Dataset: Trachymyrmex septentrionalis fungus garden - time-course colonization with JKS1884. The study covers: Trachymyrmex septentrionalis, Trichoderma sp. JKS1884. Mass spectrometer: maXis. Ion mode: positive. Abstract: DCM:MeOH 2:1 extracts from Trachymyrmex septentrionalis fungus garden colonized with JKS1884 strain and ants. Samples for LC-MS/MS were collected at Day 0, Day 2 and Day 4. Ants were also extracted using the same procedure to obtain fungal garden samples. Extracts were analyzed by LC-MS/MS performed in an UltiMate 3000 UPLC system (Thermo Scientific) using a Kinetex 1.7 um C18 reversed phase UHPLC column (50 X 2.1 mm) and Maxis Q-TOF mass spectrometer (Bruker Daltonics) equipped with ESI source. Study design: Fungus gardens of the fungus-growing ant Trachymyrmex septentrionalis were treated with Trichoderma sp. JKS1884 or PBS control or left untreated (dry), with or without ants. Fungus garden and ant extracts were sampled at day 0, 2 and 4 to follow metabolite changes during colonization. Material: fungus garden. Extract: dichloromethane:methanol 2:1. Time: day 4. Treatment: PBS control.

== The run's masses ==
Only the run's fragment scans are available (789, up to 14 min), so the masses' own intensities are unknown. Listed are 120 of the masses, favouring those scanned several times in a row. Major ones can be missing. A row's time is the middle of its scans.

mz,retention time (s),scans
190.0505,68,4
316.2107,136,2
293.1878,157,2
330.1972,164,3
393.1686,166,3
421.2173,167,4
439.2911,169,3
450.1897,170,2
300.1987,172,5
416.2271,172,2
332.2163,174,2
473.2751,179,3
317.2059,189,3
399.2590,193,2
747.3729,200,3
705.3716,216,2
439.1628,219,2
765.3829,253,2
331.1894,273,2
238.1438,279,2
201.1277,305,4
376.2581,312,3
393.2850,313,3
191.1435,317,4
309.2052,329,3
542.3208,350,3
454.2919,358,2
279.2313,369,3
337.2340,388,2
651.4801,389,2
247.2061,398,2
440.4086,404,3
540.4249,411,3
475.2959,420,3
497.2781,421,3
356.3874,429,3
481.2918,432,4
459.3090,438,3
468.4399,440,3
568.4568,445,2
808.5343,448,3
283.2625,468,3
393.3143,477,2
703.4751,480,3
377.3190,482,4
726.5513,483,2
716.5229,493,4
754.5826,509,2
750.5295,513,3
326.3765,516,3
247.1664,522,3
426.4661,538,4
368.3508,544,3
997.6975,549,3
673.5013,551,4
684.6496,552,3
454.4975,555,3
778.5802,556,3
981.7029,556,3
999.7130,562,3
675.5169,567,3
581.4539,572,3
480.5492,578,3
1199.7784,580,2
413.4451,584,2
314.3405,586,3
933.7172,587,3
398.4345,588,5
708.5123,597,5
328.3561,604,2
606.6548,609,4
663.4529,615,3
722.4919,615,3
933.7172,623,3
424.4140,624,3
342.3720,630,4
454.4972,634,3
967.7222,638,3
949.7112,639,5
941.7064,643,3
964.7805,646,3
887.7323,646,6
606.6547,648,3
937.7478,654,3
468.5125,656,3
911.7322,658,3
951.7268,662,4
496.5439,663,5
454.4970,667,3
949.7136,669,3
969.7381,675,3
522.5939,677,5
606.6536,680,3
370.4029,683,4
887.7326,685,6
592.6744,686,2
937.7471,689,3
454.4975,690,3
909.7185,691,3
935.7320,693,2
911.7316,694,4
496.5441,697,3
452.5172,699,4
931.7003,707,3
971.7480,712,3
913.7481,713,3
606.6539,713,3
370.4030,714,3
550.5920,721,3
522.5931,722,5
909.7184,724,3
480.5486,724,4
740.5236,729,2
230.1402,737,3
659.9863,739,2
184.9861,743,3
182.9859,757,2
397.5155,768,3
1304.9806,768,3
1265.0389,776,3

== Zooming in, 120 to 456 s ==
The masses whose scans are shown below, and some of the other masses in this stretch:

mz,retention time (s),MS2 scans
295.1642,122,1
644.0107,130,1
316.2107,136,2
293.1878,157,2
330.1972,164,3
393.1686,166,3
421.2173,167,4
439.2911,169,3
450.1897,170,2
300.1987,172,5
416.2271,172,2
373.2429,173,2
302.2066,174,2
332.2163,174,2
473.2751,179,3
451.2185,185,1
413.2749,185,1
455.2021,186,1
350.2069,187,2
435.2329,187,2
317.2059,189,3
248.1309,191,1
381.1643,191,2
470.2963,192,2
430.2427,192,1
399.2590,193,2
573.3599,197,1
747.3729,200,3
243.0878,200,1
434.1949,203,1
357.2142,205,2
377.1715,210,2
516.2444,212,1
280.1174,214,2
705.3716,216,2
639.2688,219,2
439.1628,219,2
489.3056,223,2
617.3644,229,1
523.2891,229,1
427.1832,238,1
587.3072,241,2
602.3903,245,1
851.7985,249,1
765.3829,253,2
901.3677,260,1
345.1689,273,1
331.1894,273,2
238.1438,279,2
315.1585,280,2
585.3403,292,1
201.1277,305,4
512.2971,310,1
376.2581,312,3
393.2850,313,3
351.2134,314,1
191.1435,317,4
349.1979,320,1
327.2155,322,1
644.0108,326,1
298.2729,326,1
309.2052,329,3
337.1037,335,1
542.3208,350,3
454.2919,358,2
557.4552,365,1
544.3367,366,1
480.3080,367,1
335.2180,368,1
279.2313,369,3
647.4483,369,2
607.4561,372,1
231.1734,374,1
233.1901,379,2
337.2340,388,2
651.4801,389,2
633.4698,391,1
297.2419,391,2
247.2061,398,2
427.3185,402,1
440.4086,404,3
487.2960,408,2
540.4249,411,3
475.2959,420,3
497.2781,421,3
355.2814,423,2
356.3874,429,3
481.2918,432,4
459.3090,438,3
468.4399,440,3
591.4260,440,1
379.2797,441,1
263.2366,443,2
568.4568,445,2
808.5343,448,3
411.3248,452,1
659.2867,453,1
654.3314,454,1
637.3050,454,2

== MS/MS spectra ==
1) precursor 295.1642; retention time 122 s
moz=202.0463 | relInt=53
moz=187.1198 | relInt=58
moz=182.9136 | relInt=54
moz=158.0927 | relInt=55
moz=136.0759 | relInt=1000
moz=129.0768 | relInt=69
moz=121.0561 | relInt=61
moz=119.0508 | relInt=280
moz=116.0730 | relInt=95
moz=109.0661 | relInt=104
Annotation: Likely formula C15H22N2O4 ([M+H]+, ion C15H23N2O4+). Likely class: Carboxylic acids and derivatives.
Peak assignments:
109.0661 = C7H9O+
119.0508 = C8H7O+
136.0759 = C8H10NO+

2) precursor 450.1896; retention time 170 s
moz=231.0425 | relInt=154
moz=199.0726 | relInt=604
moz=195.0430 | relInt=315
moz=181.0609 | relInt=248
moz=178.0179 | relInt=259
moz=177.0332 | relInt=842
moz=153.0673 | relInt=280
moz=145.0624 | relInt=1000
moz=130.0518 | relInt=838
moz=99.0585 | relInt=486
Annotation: Likely formula C18H31N3O8S ([M+H]+, ion C18H32N3O8S+). Likely class: Carboxylic acids and derivatives.
Peak assignments:
145.0624 = C5H9N2O3+
153.0673 = C7H9N2O2+
178.0179 = C5H8NO4S+
181.0609 = C8H9N2O3+
199.0726 = C8H11N2O4+
231.0425 = C11H7N2O4+

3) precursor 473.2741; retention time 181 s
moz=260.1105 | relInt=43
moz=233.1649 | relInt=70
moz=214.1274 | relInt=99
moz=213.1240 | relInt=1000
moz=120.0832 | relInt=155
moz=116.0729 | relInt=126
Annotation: Ion formula C25H37N4O5+; adduct and structure open. Likely class: Polypeptides.
Peak assignments:
213.1240 = C10H17N2O3+
233.1649 = C14H21N2O+

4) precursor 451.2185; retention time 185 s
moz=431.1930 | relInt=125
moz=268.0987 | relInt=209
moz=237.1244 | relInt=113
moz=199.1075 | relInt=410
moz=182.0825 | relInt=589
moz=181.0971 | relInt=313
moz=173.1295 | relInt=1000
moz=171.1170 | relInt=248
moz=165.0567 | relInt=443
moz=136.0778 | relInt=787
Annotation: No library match. No formula scored well.

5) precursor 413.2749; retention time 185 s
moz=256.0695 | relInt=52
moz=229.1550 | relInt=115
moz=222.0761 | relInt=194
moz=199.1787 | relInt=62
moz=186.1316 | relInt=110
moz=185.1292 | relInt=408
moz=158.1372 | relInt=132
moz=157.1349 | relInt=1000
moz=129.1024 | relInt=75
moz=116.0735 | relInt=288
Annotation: Likely formula C20H36N4O5 ([M+H]+, ion C20H37N4O5+). Likely class: Polypeptides.
Peak assignments:
129.1024 = C6H13N2O+
157.1349 = C8H17N2O+
185.1292 = C9H17N2O2+
229.1550 = C11H21N2O3+
Ranked candidates for C20H36N4O5 [M+H]+:
0.04 CCC(C)C(NC(=O)C(C)N)C(=O)NC(CC(C)C)C(=O)N1CCCC1C(=O)O (in silico)
0.03 CC(C)CC(NC(=O)C(C)N)C(=O)NC(CC(C)C)C(=O)N1CCCC1C(=O)O (in silico)
0.03 CCC(C)C(NC(=O)C(C)N)C(=O)NC(C(=O)N1CCCC1C(=O)O)C(C)CC (in silico)
0.03 CCC(C)C(NC(=O)C(CC(C)C)NC(=O)C(C)N)C(=O)N1CCCC1C(=O)O (in silico)
0.87 other

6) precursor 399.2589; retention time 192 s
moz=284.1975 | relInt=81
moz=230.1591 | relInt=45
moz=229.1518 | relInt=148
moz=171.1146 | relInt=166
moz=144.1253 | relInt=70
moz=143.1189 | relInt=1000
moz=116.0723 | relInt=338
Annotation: Likely formula C19H34N4O5 ([M+H]+, ion C19H35N4O5+).
Peak assignments:
116.0723 = C5H10NO2+
143.1189 = C7H15N2O+
171.1146 = C8H15N2O2+
284.1975 = C14H26N3O3+

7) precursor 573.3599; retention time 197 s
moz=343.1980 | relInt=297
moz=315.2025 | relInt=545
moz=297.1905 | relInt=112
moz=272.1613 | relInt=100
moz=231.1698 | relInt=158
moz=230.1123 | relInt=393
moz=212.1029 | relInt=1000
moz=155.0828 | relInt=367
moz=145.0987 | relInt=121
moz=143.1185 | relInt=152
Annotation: Ion formula probably C26H49N6O8+.
Peak assignments:
143.1185 = C7H15N2O+
145.0987 = C6H13N2O2+
155.0828 = C7H11N2O2+
230.1123 = C7H14N6O3+•
272.1613 = C12H22N3O4+
315.2025 = C14H27N4O4+
343.1980 = C15H27N4O5+

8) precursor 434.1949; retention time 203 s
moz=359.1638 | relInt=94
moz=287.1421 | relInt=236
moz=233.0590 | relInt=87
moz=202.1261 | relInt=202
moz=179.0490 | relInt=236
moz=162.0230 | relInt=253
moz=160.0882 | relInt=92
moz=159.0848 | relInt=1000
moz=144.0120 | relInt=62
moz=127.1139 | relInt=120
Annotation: Likely formula C18H31N3O7S ([M+H]+, ion C18H32N3O7S+).
Peak assignments:
144.0120 = C5H6NO2S+
159.0848 = C8H15OS+
162.0230 = C5H8NO3S+
202.1261 = C10H20NOS+
233.0590 = C8H13N2O4S+
359.1638 = C16H27N2O5S+
Ranked candidates for C18H31N3O7S [M+H]+:
0.21 CCCCCC(=O)CCSCC(NC(=O)CCC(N)C(=O)O)C(=O)NCC(=O)O (in silico)
0.79 other

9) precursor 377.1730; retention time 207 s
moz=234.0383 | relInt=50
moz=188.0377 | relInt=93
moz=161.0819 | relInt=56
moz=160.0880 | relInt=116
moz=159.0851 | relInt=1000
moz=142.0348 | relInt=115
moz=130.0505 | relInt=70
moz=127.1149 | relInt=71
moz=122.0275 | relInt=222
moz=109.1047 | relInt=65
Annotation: Likely formula C16H28N2O6S ([M+H]+, ion C16H29N2O6S+). Likely class: Carboxylic acids and derivatives.
Peak assignments:
122.0275 = C3H8NO2S+
130.0505 = C5H8NO3+
142.0348 = C2H8NO6+
159.0851 = C8H15OS+
161.0819 = C7H13O4+
Ranked candidates for C16H28N2O6S [M+H]+:
0.19 CCCCCC(=O)CCSCC(NC(=O)CCC(N)C(=O)O)C(=O)O (in silico)
0.81 other

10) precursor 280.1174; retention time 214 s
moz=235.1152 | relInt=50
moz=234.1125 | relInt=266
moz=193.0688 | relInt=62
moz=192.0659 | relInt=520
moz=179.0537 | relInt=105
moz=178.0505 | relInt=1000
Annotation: Likely formula C14H17NO5 ([M+H]+, ion C14H18NO5+).
Peak assignments:
178.0505 = C9H8NO3+
192.0659 = C10H10NO3+
234.1125 = C13H16NO3+
Ranked candidates for C14H17NO5 [M+H]+:
0.22 CC(C)CC(C(=O)O)N1Cc2c(O)cc(O)cc2C1=O (in silico)
0.78 other

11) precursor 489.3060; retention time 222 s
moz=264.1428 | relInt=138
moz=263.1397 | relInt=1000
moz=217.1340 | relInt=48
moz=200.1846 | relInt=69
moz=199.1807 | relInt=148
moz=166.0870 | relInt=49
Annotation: Ion formula C26H41N4O5+; adduct and structure open.
Peak assignments:
166.0870 = C9H12NO2+
199.1807 = C11H23N2O+
217.1340 = C13H17N2O+
263.1397 = C14H19N2O3+

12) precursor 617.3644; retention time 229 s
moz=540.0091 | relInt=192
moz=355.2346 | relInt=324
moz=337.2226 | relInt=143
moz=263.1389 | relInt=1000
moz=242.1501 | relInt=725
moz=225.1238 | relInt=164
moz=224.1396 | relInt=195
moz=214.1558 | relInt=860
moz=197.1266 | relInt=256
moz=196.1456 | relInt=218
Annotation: Likely formula C31H48N6O7 ([M+H]+, ion C31H49N6O7+). Likely class: Polypeptides.
Peak assignments:
196.1456 = C10H18N3O+
197.1266 = C5H17N4O4+
214.1558 = C10H20N3O2+
224.1396 = C11H18N3O2+
225.1238 = C11H17N2O3+
355.2346 = C17H31N4O4+

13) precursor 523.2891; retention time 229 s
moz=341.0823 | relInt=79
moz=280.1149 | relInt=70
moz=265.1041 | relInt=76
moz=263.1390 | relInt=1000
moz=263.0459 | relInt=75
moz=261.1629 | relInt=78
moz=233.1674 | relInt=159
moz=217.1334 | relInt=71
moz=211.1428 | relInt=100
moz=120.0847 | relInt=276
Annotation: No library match. No formula scored well.

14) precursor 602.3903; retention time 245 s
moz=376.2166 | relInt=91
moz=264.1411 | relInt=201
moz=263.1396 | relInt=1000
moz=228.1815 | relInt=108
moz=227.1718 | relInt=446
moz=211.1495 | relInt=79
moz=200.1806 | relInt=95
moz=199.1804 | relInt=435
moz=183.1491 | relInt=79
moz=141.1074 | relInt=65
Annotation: Likely formula C32H51N5O6 ([M+H]+, ion C32H52N5O6+). Likely class: Polypeptides.
Peak assignments:
211.1495 = C16H19+
263.1396 = C14H19N2O3+
Ranked candidates for C32H51N5O6 [M+H]+:
0.11 CCC(C)C(N)C(=O)NC(C(=O)NC(C(=O)N1CCCC1C(=O)NC(Cc1ccccc1)C(=O)O)C(C)CC)C(C)CC (in silico)
0.89 other

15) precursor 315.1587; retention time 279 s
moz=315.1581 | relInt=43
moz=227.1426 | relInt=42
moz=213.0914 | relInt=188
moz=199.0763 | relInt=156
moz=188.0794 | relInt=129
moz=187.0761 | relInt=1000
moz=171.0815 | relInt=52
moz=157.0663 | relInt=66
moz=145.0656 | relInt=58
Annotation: Ion formula C19H23O4+; adduct and structure open. Likely class: Prenol lipids.
Peak assignments:
145.0656 = C10H9O+
157.0663 = C11H9O+
171.0815 = C12H11O+
187.0761 = C12H11O2+
199.0763 = C13H11O2+
213.0914 = C14H13O2+
315.1581 = precursor

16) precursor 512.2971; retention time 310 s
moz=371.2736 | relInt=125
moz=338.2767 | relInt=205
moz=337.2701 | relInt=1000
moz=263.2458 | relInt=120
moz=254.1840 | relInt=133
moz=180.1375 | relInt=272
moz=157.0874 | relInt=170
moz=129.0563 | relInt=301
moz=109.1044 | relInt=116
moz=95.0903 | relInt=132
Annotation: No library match. No formula scored well. Small ions: 157.0874 C8H13O3+, 129.0563 C6H9O3+.

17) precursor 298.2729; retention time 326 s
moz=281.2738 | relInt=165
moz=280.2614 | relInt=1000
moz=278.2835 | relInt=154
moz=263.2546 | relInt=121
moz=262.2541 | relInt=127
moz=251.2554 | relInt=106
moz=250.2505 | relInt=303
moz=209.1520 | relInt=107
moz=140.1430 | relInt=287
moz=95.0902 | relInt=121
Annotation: Ion formula C18H36NO2+; adduct and structure open.

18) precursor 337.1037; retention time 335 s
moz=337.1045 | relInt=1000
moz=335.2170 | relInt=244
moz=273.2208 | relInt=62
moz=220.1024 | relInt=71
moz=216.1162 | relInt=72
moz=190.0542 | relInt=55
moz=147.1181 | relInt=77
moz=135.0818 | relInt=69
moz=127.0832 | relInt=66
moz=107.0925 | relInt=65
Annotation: Ion formula C18H18NaO5+; adduct and structure open. Another ion of the same compound would help confirm this.

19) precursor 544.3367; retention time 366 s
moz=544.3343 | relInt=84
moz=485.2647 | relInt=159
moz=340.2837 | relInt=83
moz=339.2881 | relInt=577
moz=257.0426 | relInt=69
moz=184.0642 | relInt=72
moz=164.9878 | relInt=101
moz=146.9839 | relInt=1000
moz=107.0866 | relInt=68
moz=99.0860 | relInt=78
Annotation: Tentatively the lipid LPC 18:1 (C26H52NO7P, [M+Na]+).
Peak assignments:
107.0866 = C8H11+
146.9839 = C4H4O4P+
339.2881 = C19H40NaO3+
340.2837 = C18H39NNaO3+
485.2647 = C23H43NaO7P+
544.3343 = precursor

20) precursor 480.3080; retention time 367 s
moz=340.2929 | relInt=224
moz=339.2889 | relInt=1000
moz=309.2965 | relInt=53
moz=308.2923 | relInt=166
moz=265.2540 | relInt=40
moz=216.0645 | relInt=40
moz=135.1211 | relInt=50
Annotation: Level 3: LPE 18:1 | C23H46NO7P | [M+H]+.
Peak assignments:
216.0645 = C5H15NO6P+
265.2540 = C18H33O+
339.2889 = C21H39O3+

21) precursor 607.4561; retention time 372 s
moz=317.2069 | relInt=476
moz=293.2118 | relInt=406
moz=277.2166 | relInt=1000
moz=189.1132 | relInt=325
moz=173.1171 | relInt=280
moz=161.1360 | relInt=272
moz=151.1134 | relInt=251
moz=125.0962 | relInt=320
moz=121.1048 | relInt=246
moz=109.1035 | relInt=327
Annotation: Ion formula C36H63O7+; adduct and structure open. Another ion of the same compound would help confirm this.
Peak assignments:
125.0962 = C8H13O+
151.1134 = C10H15O+
173.1171 = C9H17O3+
189.1132 = C9H17O4+
277.2166 = C18H29O2+
293.2118 = C18H29O3+

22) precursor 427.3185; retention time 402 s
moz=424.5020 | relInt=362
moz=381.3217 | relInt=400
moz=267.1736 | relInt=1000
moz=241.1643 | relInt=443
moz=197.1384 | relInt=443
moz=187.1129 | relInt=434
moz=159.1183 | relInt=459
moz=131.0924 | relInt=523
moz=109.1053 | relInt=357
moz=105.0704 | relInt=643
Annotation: Ion formula probably C28H43O3+. Some main peaks are unassigned, so the spectrum may be mixed.

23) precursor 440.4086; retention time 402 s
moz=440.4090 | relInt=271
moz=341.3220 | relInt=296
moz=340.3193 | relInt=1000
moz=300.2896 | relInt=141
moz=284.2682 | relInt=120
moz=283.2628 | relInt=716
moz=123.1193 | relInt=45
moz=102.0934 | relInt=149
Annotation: Ion formula C27H54NO3+; adduct and structure open. A better scan would help confirm this.

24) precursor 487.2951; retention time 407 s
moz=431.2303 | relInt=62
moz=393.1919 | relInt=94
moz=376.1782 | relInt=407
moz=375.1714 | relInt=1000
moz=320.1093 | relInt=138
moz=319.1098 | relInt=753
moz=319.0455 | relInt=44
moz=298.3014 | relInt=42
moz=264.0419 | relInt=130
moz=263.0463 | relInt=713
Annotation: Likely formula C29H43O4P ([M+H]+, ion C29H44O4P+). Likely class: Organic phosphoric acids and derivatives. A better scan would help confirm this.
Peak assignments:
319.1098 = C17H20O4P+
375.1714 = C21H28O4P+
Ranked candidates for C29H43O4P [M+H]+:
0.43 CC(C)(C)c1cc2c(c(C(C)(C)C)c1)OP(=O)(O)Oc1c(cc(C(C)(C)C)cc1C(C)(C)C)C2
0.03 CC(C)(C)c1ccc2c(C(C)(C)C)c1Cc1c(C(C)(C)C)ccc(c1C(C)(C)C)OP(=O)(O)O2
0.03 COP1(=O)Oc2c(cc(C(C)(C)C)cc2C(C)(C)C)-c2cc(C(C)(C)C)cc(C(C)(C)C)c2O1
0.03 CC(C)(C)c1cc2c(c(C(C)(C)C)c1)Cc1c(cc(C(C)(C)C)cc1C(C)(C)C)OP(=O)(O)O2
0.48 other

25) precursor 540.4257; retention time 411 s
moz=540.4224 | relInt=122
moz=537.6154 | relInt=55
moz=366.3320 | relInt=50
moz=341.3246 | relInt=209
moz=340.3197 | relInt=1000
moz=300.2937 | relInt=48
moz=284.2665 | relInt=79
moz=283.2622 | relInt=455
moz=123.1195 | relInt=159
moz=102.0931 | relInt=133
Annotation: Ion formula probably C31H58NO6+. A better scan would help confirm this.

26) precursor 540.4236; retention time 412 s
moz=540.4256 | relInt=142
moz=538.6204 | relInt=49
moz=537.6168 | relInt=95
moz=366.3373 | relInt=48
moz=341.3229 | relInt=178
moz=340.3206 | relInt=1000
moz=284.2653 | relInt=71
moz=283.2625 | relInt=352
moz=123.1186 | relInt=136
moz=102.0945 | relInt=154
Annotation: Ion formula probably C31H58NO6+. A better scan would help confirm this.
Peak assignments:
123.1186 = C9H15+
340.3206 = C21H42NO2+
366.3373 = C23H44NO2+
540.4256 = precursor

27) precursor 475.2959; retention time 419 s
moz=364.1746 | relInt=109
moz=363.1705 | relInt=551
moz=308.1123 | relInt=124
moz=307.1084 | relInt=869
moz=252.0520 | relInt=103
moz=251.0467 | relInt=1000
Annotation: Ion formula probably C28H44O4P+. This spectrum alone may not be enough to confirm it.

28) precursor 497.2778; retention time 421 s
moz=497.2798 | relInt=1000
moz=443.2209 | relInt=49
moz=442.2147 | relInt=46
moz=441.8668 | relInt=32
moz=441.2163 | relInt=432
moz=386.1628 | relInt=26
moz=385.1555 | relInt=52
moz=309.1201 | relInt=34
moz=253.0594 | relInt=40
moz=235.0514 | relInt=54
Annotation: Likely formula C28H43O4P ([M+Na]+, ion C28H43NaO4P+). Likely class: Organic phosphoric acids and derivatives. Another ion of the same compound would help confirm this.
Peak assignments:
235.0514 = C10H13NaO3P+
385.1555 = C20H27NaO4P+
441.2163 = C24H35NaO4P+
497.2798 = precursor

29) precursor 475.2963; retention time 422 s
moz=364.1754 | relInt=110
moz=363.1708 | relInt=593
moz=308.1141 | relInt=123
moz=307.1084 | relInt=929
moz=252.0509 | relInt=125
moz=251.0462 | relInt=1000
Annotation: Comes out with scan 28, and together they fit one molecule, C28H43O4P, as [M+Na]+ there and [M+H]+ here. That would make the ion C28H44O4P+.

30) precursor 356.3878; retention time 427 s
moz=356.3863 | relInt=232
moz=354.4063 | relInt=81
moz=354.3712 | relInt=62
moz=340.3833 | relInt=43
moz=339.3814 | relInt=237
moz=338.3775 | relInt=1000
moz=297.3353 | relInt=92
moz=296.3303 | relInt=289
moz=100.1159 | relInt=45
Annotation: Ion formula probably C23H50NO+. This spectrum alone may not be enough to confirm it.

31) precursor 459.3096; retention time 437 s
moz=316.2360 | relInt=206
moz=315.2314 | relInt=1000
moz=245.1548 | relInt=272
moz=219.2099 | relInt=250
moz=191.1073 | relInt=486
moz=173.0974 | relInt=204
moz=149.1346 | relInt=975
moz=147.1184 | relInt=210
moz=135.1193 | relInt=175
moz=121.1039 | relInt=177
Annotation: Likely formula C28H42O5 ([M+H]+, ion C28H43O5+). Likely class: Prenol lipids. A better scan would help confirm this.
Peak assignments:
147.1184 = C11H15+
173.0974 = C12H13O+
191.1073 = C12H15O2+
245.1548 = C16H21O2+
315.2314 = C21H31O2+
Ranked candidates for C28H42O5 [M+H]+:
0.38 Chaxine B, CC(C)C(C)C=CC(C)C1CCC2C(=CC(=O)OC3(C)CCC(O)CC3=O)C(=O)CCC21C
0.18 CC(C)C(C)C=CC(C)C1CCC2C(=CC(=O)OC3CCC(C)(O)C(=O)C3)C(=O)CCC21C
0.44 other

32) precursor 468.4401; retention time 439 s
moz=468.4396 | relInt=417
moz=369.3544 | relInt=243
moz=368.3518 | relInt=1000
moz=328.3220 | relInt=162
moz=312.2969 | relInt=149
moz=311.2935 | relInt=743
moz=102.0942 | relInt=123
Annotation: Tentatively CCCCCCCCCCCCCCCCCC(=O)OCCN1C(C)(C)CC(O)CC1(C)C or a related isomer (C29H57NO3, [M+H]+).

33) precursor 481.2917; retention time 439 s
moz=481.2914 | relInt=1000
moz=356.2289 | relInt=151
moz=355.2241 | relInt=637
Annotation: Likely formula C28H42O5 ([M+Na]+, ion C28H42NaO5+). Likely class: Prenol lipids.
Peak assignments:
355.2241 = C21H32NaO3+
481.2914 = precursor

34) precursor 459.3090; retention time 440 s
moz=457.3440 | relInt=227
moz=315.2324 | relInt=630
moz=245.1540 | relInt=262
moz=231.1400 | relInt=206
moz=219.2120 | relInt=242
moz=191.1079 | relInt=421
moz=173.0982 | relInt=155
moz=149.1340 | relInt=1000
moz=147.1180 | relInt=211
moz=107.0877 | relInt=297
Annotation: Likely formula C28H42O5 ([M+H]+, ion C28H43O5+).
Peak assignments:
147.1180 = C11H15+
149.1340 = C11H17+
191.1079 = C12H15O2+
219.2120 = C16H27+
231.1400 = C15H19O2+
245.1540 = C16H21O2+
315.2324 = C21H31O2+
Ranked candidates for C28H42O5 [M+H]+:
0.19 Chaxine B, CC(C)C(C)C=CC(C)C1CCC2C(=CC(=O)OC3(C)CCC(O)CC3=O)C(=O)CCC21C
0.81 other

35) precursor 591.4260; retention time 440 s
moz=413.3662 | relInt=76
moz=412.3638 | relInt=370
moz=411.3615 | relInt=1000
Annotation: Likely formula C35H58O7 ([M+H]+, ion C35H59O7+).
Peak assignments:
411.3615 = C29H47O+
Ranked candidates for C35H58O7 [M+H]+:
0.47 CCC(CCC(C)C1CCC2C3C(=O)C=C4CC(OC5OC(CO)C(O)C(O)C5O)CCC4(C)C3CCC12C)C(C)C
0.53 other

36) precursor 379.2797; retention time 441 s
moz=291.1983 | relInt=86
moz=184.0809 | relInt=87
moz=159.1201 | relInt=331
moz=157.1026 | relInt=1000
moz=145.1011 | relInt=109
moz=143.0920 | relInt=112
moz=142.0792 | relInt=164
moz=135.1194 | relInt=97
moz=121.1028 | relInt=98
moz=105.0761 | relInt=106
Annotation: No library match. No formula scored well. Small ions: 157.1026 C12H13+, 121.1028 C9H13+.

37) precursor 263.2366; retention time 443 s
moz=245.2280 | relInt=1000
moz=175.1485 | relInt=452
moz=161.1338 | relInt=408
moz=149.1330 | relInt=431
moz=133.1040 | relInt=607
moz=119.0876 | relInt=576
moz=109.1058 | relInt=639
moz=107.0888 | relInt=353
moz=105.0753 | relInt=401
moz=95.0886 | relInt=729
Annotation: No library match. No formula scored well. Losses from the precursor: H2O to 245.2280. Small ions: 161.1338 C12H17+, 149.1330 C11H17+.

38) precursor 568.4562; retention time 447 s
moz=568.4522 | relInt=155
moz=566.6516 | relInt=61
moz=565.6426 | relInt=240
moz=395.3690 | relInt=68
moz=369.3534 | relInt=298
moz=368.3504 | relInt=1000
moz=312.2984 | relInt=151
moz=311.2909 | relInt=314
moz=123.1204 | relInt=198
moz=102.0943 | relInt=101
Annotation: Ion formula probably C33H62NO6+. A better scan would help confirm this. Some main peaks are unassigned, so the spectrum may be mixed.

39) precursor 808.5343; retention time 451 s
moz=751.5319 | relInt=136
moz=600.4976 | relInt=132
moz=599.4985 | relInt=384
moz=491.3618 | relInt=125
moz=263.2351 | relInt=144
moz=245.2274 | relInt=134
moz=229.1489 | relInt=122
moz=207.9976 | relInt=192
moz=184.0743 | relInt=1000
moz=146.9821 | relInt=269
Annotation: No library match. No formula scored well.

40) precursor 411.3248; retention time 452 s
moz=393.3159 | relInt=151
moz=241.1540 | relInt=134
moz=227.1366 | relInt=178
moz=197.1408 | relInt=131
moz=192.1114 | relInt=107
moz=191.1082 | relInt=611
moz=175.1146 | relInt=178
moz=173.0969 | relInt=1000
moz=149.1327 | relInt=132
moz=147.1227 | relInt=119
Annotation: Ion formula C28H43O2+; adduct and structure open. Likely class: Steroids and steroid derivatives.
Peak assignments:
149.1327 = C11H17+
173.0969 = C12H13O+
191.1082 = C12H15O2+
393.3159 = C28H41O+

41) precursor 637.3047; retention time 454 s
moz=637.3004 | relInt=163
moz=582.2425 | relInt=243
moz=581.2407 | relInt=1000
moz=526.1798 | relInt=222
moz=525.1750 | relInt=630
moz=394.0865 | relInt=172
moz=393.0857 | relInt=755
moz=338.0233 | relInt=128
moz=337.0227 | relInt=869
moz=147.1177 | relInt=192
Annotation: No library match. No formula scored well. Small ions: 147.1177 C11H15+.

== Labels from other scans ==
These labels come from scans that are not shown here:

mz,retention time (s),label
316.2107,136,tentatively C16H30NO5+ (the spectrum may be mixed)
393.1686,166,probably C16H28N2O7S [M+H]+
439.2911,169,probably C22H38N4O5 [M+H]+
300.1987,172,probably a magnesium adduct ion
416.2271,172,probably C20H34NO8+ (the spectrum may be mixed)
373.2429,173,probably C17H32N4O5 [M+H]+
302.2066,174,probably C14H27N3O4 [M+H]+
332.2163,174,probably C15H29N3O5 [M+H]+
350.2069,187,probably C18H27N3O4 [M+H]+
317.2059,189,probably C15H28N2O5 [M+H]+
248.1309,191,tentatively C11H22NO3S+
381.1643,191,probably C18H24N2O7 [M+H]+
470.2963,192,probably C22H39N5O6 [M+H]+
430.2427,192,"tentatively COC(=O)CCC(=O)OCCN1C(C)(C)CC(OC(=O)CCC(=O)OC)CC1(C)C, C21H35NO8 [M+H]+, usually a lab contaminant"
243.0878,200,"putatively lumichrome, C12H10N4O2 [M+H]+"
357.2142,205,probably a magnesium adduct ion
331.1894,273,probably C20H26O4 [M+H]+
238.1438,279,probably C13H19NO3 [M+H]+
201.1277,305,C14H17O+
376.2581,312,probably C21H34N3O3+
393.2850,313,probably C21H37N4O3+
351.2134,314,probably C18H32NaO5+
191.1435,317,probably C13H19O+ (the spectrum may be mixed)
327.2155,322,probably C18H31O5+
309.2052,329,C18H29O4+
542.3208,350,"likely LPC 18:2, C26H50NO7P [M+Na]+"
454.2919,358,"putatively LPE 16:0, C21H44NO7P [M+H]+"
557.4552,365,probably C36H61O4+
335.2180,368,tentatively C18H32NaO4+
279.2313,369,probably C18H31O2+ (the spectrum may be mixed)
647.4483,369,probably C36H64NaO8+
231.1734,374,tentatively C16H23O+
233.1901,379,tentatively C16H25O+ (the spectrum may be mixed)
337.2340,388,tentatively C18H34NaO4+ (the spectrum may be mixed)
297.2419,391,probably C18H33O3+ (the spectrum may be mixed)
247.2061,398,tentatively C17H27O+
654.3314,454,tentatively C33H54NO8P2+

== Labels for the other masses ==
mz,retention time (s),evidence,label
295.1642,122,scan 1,probably C15H22N2O4 [M+H]+
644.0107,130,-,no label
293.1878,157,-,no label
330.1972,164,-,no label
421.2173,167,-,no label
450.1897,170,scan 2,probably C18H31N3O8S [M+H]+
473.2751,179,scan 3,C25H37N4O5+
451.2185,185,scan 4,no label
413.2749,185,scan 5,probably C20H36N4O5 [M+H]+
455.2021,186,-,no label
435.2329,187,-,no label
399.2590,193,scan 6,probably C19H34N4O5 [M+H]+
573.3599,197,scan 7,tentatively C26H49N6O8+
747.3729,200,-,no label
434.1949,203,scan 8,probably C18H31N3O7S [M+H]+
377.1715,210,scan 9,probably C16H28N2O6S [M+H]+
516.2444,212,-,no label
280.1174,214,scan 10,probably C14H17NO5 [M+H]+
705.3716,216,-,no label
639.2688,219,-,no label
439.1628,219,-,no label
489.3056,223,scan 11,C26H41N4O5+
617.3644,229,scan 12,probably C31H48N6O7 [M+H]+
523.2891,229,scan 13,no label
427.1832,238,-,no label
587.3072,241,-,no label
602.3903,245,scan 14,probably C32H51N5O6 [M+H]+
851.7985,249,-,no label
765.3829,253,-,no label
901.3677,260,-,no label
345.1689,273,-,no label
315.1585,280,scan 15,C19H23O4+
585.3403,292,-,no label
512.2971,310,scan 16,no label
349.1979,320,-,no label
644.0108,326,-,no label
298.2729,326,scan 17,probably C18H36NO2+
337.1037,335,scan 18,probably C18H18NaO5+
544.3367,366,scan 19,"tentatively LPC 18:1, C26H52NO7P [M+Na]+"
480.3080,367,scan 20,"LPE 18:1, C23H46NO7P [M+H]+"
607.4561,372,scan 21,probably C36H63O7+
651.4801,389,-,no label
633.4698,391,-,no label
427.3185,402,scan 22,tentatively C28H43O3+ (the spectrum may be mixed)
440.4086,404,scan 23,probably C27H54NO3+
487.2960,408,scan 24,probably C29H43O4P [M+H]+
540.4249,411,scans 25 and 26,tentatively C31H58NO6+
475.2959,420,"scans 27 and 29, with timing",probably [M+H]+ of the molecule that gives 497.2781 (C28H43O4P)
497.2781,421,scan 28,probably C28H43O4P [M+Na]+
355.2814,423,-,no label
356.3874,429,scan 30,tentatively C23H50NO+
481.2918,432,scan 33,probably C28H42O5 [M+Na]+
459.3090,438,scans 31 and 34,probably C28H42O5 [M+H]+
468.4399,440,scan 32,"tentatively CCCCCCCCCCCCCCCCCC(=O)OCCN1C(C)(C)CC(O)CC1(C)C or an isomer, C29H57NO3 [M+H]+, usually a lab contaminant"
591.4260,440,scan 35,probably C35H58O7 [M+H]+
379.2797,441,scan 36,no label
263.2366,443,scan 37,no label
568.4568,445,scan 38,tentatively C33H62NO6+ (the spectrum may be mixed)
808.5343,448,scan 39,no label
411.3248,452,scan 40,C28H43O2+
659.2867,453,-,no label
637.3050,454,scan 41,no label

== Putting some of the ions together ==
- At 421 s, 2 masses probably come from one molecule, C28H43O4P: 497.2781 [M+Na]+ and 475.2959 [M+H]+.